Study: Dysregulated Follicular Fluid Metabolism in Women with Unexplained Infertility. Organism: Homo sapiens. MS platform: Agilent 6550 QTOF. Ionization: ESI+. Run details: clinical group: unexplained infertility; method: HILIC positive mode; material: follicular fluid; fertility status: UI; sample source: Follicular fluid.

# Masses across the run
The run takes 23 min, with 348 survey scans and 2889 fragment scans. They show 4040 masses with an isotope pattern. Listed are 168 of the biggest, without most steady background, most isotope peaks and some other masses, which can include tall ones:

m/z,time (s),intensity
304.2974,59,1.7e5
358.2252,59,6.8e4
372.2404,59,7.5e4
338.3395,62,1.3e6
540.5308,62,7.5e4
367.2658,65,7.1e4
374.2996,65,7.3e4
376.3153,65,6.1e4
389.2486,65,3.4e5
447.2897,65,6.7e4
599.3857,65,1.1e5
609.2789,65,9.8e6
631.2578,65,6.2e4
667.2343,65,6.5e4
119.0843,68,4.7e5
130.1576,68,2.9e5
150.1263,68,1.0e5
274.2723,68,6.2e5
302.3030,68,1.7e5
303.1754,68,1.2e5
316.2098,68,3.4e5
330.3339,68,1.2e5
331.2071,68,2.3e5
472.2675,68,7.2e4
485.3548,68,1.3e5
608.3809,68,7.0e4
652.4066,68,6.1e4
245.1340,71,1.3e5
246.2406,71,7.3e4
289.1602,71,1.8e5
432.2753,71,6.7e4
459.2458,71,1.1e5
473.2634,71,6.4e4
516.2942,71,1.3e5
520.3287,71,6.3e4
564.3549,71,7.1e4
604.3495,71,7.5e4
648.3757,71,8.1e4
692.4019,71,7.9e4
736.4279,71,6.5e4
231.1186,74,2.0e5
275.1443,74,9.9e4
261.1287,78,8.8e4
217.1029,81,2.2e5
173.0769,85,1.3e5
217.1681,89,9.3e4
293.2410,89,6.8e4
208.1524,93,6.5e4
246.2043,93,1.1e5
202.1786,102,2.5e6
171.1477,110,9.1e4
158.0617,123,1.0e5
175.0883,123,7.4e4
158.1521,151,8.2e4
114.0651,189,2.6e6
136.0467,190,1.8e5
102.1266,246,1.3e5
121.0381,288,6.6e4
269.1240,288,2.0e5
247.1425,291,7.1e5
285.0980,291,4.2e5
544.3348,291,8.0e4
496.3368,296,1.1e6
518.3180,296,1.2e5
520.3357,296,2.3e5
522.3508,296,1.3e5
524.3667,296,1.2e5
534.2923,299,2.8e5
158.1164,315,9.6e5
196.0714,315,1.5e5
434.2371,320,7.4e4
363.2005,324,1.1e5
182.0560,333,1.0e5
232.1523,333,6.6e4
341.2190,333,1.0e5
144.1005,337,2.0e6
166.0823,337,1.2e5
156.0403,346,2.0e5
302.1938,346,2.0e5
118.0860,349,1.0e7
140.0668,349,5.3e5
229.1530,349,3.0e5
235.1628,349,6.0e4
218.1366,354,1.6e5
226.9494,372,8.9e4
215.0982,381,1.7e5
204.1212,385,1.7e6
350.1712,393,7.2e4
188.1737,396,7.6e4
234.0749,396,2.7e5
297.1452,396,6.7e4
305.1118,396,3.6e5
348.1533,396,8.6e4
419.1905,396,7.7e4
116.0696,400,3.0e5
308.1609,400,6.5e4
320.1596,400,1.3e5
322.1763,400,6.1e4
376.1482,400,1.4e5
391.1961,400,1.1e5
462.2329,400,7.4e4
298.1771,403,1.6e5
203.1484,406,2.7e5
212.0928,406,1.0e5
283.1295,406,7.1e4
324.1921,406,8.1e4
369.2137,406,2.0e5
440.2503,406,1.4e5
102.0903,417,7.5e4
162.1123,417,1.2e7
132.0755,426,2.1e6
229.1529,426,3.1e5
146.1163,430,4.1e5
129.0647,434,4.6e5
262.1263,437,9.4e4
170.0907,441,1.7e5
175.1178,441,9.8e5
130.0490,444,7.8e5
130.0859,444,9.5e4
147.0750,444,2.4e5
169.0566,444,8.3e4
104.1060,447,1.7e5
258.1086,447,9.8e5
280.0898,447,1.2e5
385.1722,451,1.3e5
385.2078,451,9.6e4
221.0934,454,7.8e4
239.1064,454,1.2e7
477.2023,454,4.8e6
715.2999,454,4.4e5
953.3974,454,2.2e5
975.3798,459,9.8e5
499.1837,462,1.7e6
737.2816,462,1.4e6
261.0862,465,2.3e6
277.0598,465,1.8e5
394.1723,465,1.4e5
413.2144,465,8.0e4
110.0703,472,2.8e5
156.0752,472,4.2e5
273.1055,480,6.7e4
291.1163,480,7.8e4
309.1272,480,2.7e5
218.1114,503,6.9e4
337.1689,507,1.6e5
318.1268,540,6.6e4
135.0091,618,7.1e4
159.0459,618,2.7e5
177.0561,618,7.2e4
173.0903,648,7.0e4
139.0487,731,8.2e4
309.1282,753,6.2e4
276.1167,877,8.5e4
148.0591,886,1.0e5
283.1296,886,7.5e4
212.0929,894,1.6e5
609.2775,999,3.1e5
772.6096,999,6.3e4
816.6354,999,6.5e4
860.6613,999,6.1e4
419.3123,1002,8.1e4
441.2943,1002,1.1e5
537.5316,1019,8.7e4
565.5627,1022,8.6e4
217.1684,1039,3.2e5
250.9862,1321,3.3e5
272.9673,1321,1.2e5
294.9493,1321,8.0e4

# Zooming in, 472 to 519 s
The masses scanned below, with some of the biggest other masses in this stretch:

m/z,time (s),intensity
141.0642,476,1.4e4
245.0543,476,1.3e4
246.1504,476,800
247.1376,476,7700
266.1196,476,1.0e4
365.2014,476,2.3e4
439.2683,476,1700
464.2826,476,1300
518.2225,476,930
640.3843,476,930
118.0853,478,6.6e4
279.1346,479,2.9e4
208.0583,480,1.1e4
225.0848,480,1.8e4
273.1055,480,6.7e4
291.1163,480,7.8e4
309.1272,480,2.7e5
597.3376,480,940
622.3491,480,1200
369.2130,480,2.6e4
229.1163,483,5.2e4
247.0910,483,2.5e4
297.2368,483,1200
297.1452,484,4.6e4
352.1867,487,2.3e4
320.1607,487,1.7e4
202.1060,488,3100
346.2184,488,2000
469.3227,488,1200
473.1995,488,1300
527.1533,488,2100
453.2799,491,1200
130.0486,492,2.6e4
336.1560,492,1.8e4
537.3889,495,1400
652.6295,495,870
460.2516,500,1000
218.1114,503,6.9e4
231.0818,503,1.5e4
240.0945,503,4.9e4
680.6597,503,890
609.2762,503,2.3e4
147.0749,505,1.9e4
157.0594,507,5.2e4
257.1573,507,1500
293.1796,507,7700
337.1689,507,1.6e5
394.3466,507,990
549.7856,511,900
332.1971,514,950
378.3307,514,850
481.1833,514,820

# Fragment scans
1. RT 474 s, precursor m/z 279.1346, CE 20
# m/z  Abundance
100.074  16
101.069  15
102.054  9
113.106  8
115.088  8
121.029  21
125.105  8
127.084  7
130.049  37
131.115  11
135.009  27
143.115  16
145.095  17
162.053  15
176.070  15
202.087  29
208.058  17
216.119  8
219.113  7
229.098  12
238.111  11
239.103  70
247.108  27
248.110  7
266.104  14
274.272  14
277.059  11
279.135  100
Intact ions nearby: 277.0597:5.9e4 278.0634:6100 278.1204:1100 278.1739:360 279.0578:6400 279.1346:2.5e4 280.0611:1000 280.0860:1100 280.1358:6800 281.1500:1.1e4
Neutral losses: CH4O to 247.108, C2H4O2 to 219.113. Low-mass fragments fit 130.049 C5H8NO3+, 125.105 C7H13N2+, 113.106 C6H13N2+, 102.054 C4H8NO2+, 101.069 C4H9N2O+.

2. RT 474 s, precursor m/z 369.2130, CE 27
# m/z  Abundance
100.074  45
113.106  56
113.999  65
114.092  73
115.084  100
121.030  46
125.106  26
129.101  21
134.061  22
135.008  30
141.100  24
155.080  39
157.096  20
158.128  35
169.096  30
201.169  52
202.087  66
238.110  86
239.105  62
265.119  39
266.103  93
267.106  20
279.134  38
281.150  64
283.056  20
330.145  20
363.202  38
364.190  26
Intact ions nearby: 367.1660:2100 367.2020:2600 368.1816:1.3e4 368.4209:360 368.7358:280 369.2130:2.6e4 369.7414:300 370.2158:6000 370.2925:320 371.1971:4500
Low-mass fragments fit 129.101 C6H13N2O+, 125.106 C7H13N2+, 113.106 C6H13N2+.

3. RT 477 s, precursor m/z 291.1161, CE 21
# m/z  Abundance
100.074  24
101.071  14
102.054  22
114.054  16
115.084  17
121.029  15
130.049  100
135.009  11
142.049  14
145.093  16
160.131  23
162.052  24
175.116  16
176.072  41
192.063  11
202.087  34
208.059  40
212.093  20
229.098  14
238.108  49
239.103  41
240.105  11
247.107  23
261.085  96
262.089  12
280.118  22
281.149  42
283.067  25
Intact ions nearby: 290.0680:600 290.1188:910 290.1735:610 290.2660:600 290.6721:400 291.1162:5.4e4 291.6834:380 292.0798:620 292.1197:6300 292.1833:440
Neutral losses: C6H8O6 to 115.084. The ion is C11H19N2O7+. This ion alone may not settle the call.

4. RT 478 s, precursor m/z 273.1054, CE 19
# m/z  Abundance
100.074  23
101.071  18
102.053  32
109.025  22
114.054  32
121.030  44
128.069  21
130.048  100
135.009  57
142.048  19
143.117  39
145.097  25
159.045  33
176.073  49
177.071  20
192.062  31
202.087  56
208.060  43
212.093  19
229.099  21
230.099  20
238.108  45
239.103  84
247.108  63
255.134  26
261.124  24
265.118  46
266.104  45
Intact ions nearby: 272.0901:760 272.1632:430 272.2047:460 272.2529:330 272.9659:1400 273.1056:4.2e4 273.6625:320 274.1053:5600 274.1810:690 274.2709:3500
Neutral losses: HNCO to 230.099. Tentative composition C11H17N2O6+. This ion alone may not settle the call.

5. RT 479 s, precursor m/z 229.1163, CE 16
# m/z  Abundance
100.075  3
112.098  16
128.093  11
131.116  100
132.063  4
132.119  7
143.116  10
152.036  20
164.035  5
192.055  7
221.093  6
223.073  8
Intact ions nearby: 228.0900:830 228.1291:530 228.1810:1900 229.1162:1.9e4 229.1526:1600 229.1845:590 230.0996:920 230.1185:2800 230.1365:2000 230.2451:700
Candidate ion formulas, none certain: C10H17N2O4+ 0.51. Top candidate: [M+H]+ of C10H16N2O4. Assuming C10H17N2O4+: assigned ions: 143.116 C7H15N2O+, 131.116 C6H15N2O+.

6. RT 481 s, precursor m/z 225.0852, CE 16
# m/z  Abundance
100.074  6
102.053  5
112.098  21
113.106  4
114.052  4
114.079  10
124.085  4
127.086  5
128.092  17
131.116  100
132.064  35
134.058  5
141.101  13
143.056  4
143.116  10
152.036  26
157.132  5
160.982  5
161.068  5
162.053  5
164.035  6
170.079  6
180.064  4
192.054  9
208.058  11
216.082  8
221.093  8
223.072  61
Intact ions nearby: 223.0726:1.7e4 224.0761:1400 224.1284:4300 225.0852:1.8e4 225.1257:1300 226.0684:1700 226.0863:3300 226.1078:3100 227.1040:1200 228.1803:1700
Neutral losses: NH3 to 208.058. Tentative composition C10H13N2O4+. This scan alone may not settle the call.

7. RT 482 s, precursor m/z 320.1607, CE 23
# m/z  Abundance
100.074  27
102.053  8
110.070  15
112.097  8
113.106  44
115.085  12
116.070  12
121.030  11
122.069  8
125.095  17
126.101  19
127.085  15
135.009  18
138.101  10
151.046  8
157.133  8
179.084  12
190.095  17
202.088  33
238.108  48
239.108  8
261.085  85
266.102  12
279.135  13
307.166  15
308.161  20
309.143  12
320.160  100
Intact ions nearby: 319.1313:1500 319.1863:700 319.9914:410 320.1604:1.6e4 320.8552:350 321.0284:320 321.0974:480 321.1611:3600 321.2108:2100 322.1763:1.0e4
Likely metal adduct ion.

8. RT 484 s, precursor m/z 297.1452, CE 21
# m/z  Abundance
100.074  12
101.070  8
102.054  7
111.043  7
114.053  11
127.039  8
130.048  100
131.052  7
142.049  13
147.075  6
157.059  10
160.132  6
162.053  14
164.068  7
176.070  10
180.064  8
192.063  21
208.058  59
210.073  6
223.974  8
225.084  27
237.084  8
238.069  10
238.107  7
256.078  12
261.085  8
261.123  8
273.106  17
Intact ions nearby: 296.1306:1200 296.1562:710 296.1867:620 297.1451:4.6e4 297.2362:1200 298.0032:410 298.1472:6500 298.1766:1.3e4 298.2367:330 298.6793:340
Low-mass fragments fit 147.075 C5H11N2O3+, 142.049 C6H8NO3+, 127.039 C6H7O3+, 102.054 C4H8NO2+, 101.070 C4H9N2O+.

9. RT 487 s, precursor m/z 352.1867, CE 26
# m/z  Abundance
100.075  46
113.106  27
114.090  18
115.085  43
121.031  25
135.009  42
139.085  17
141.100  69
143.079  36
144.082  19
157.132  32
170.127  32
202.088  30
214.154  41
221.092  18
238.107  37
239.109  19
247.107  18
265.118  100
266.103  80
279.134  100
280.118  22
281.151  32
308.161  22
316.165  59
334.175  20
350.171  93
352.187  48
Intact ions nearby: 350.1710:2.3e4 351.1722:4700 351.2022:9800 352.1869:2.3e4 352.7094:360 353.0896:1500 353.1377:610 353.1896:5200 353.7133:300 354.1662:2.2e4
Neutral losses: H2O to 334.175, 2 H2O to 316.165. Low-mass fragments fit 170.127 C8H16N3O+, 115.085 C5H11N2O+, 113.106 C6H13N2+. Candidate ion formulas, none certain: C14H30N3O5S+ 0.10.

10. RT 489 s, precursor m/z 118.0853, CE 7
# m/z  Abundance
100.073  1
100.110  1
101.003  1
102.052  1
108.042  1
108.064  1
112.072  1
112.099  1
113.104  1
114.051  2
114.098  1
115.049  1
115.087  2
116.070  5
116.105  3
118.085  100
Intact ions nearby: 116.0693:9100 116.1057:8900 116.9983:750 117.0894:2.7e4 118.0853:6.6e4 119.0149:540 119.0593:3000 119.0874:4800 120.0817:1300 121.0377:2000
The ion is C5H12NO2+.

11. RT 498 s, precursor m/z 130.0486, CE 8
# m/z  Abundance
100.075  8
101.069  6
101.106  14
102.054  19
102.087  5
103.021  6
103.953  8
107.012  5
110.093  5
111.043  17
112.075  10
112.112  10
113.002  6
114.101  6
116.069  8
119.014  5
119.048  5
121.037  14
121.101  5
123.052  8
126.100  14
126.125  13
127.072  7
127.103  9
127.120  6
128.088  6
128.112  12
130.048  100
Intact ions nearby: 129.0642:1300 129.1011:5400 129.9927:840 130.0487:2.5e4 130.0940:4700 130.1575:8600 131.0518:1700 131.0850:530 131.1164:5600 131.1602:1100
Neutral losses: CO to 102.054. Tentative composition C5H8NO3+. May be an in-source fragment.

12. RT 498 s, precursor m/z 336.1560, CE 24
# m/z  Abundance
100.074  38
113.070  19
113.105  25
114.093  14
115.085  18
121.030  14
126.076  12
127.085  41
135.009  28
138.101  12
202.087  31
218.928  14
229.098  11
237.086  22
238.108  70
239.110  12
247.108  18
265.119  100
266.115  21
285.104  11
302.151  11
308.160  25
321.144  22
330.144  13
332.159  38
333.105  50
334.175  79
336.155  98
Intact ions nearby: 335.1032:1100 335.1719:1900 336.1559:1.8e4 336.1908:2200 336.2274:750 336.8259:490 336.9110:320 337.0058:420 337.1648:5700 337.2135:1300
Neutral losses: CO to 308.160. Low-mass fragments fit 138.101 C7H12N3+, 115.085 C5H11N2O+, 113.070 C5H9N2O+.

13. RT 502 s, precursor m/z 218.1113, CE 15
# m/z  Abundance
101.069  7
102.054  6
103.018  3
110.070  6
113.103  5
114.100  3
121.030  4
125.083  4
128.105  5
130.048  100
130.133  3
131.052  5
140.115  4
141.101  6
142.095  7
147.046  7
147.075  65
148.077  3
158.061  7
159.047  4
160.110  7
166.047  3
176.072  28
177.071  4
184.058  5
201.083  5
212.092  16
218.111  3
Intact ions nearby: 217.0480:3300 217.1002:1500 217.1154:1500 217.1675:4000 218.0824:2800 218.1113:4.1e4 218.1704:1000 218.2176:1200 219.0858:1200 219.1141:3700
Fragment formulas: 147.075 C5H11N2O3+, 130.048 C5H8NO3+. Tentatively Alanyl-l-glutamine, CC(N)C(=O)NC(CCC(N)=O)C(=O)O or a related isomer (C8H15N3O4, [M+H]+). Likely class: Carboxylic acids and derivatives.
Ranked candidates for C8H15N3O4 [M+H]+:
  Alanyl-l-glutamine, CC(N)C(=O)NC(CCC(N)=O)C(=O)O 0.46
  something else 0.54

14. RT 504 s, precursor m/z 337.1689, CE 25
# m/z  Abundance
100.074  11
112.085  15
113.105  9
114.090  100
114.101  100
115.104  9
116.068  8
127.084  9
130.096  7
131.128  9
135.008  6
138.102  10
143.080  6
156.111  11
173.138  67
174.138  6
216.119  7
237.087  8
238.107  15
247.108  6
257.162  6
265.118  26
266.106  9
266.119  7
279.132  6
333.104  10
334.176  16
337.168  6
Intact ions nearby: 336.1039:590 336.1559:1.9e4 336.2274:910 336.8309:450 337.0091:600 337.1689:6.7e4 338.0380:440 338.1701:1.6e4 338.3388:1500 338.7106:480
Low-mass fragments fit 173.138 C7H17N4O+, 156.111 C7H14N3O+, 131.128 C5H15N4+, 130.096 C5H12N3O+, 113.105 C6H13N2+.

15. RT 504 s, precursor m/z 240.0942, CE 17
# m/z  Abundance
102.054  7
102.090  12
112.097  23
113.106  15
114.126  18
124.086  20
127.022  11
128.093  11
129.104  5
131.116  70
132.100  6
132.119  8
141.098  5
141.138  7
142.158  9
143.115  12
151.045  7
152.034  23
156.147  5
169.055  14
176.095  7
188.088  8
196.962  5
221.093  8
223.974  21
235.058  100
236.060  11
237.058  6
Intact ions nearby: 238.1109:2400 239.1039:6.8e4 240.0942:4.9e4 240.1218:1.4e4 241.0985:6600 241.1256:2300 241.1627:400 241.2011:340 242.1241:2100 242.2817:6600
Appears at about the same time as scan 13, and the two masses fit one molecule, C8H15N3O4, as [M+H]+ there and [M+Na]+ here. So this ion is probably C8H15N3NaO4+.

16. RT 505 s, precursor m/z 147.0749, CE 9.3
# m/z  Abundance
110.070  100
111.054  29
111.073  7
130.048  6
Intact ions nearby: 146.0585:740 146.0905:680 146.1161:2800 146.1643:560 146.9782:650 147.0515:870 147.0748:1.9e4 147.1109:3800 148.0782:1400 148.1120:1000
Neutral losses: 2 H2O to 111.054. The ion is C5H11N2O3+. May be an in-source fragment.

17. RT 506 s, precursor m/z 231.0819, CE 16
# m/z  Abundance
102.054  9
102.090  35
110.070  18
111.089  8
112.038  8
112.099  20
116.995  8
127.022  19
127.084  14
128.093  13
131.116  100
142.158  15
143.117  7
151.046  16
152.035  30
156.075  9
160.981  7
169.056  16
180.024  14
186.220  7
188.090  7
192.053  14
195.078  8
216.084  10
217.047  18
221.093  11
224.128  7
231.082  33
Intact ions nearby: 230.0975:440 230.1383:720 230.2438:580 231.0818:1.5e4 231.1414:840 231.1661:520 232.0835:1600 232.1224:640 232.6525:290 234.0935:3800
Low-mass fragments fit 156.075 C6H10N3O2+, 112.038 C5H6NO2+.

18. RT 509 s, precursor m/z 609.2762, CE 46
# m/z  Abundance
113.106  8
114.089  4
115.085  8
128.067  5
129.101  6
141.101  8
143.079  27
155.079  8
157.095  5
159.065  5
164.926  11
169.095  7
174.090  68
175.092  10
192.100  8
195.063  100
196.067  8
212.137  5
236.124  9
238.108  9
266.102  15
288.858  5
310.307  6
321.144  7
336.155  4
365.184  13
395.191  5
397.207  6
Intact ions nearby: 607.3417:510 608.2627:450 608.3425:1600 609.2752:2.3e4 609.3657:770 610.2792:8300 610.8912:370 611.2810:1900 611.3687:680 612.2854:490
Tentatively Reserpine, COC(=O)C1C2CC3c4[nH]c5cc(OC)ccc5c4CCN3CC2CC(OC(=O)c2cc(OC)c(OC)c(OC)c2)C1OC (C33H40N2O9, [M+H]+).
Ranked candidates for C33H40N2O9 [M+H]+:
  Reserpine, COC(=O)C1C2CC3c4[nH]c5cc(OC)ccc5c4CCN3CC2CC(OC(=O)c2cc(OC)c(OC)c(OC)c2)C1OC 0.62
  Methoserpidine, COC(=O)C1C2CC3c4[nH]c5ccc(OC)cc5c4CCN3CC2CC(OC(=O)c2cc(OC)c(OC)c(OC)c2)C1OC 0.12
  something else 0.26

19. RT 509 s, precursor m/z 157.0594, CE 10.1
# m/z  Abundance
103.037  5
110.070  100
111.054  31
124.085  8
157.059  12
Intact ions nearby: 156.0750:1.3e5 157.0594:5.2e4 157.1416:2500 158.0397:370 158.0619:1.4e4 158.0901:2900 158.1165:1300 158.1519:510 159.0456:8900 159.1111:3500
Neutral losses: CH2O2 to 111.054. Low-mass fragments fit 111.054 C5H7N2O+.

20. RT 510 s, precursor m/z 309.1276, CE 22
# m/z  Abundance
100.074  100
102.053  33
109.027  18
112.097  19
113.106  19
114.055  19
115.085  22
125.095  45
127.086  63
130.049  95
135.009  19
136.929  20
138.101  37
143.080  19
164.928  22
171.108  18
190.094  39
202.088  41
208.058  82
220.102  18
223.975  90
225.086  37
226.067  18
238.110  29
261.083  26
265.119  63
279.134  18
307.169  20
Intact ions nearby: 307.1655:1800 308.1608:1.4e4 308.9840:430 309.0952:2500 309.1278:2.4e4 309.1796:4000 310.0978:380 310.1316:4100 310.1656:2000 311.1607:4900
Ion C11H21N2O8+, likely [M+H]+ of C11H20N2O8; structure open. This scan alone may not settle the call.
Ranked candidates for C11H20N2O8 [M+H]+:
  NC(=O)CCC(NCC(=O)C(O)C(O)C(O)CO)C(=O)O 0.33
  something else 0.67

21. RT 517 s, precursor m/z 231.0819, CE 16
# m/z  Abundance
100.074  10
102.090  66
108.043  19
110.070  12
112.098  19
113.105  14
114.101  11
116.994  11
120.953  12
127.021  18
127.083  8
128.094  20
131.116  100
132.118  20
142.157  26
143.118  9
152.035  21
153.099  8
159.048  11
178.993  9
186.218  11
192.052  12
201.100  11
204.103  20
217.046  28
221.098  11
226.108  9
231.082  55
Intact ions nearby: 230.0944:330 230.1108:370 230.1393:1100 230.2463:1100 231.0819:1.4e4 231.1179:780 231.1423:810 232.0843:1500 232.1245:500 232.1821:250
Unassigned.

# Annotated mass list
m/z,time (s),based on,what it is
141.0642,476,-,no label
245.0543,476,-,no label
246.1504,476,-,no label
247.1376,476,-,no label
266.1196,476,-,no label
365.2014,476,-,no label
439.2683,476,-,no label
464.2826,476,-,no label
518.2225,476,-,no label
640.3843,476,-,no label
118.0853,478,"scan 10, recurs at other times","probably C5H12NO2+ (perhaps background, or a peak's tail)"
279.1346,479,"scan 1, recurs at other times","no label (perhaps background, or a peak's tail)"
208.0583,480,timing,probably an in-source fragment of the molecule that gives 309.1272 (C11H20N2O8)
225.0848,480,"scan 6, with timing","C10H13N2O4+, probably an in-source fragment of the molecule that gives 309.1272 (C11H20N2O8)"
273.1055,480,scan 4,tentatively C11H17N2O6+
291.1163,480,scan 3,probably C11H19N2O7+
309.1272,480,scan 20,probably C11H20N2O8 [M+H]+
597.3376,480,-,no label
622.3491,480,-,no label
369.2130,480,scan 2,no label
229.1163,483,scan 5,no label
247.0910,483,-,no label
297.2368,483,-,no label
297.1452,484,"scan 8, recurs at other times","no label (perhaps background, or a peak's tail)"
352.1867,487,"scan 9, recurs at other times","no label (perhaps background, or a peak's tail)"
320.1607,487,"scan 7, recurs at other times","probably a metal adduct ion (perhaps background, or a peak's tail)"
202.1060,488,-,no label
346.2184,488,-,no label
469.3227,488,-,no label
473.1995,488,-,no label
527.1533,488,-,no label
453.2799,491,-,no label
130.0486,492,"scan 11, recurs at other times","tentatively C5H8NO3+ (perhaps background, or a peak's tail)"
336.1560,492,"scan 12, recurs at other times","no label (perhaps background, or a peak's tail)"
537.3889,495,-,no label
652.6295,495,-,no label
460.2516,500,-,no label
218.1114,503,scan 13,"tentatively Alanyl-l-glutamine or an isomer, C8H15N3O4 [M+H]+"
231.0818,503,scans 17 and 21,no label
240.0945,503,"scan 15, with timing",probably [M+Na]+ of the molecule that gives 218.1114 (tentatively Alanyl-l-glutamine or an isomer)
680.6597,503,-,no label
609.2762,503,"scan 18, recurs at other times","tentatively Reserpine, C33H40N2O9 [M+H]+, often an added standard (perhaps background, or a peak's tail)"
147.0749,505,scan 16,probably C5H11N2O3+
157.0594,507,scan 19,no label
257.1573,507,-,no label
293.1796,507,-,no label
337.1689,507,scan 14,no label
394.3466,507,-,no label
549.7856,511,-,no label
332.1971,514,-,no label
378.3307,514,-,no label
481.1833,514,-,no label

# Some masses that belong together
- At 480 s, 3 masses probably come from one molecule, C11H20N2O8: 309.1272 [M+H]+, 208.0583 fragment and 225.0848 fragment.
- At 503 s, 2 masses probably come from one molecule, tentatively Alanyl-l-glutamine or an isomer (C8H15N3O4): 218.1114 [M+H]+ and 240.0945 [M+Na]+.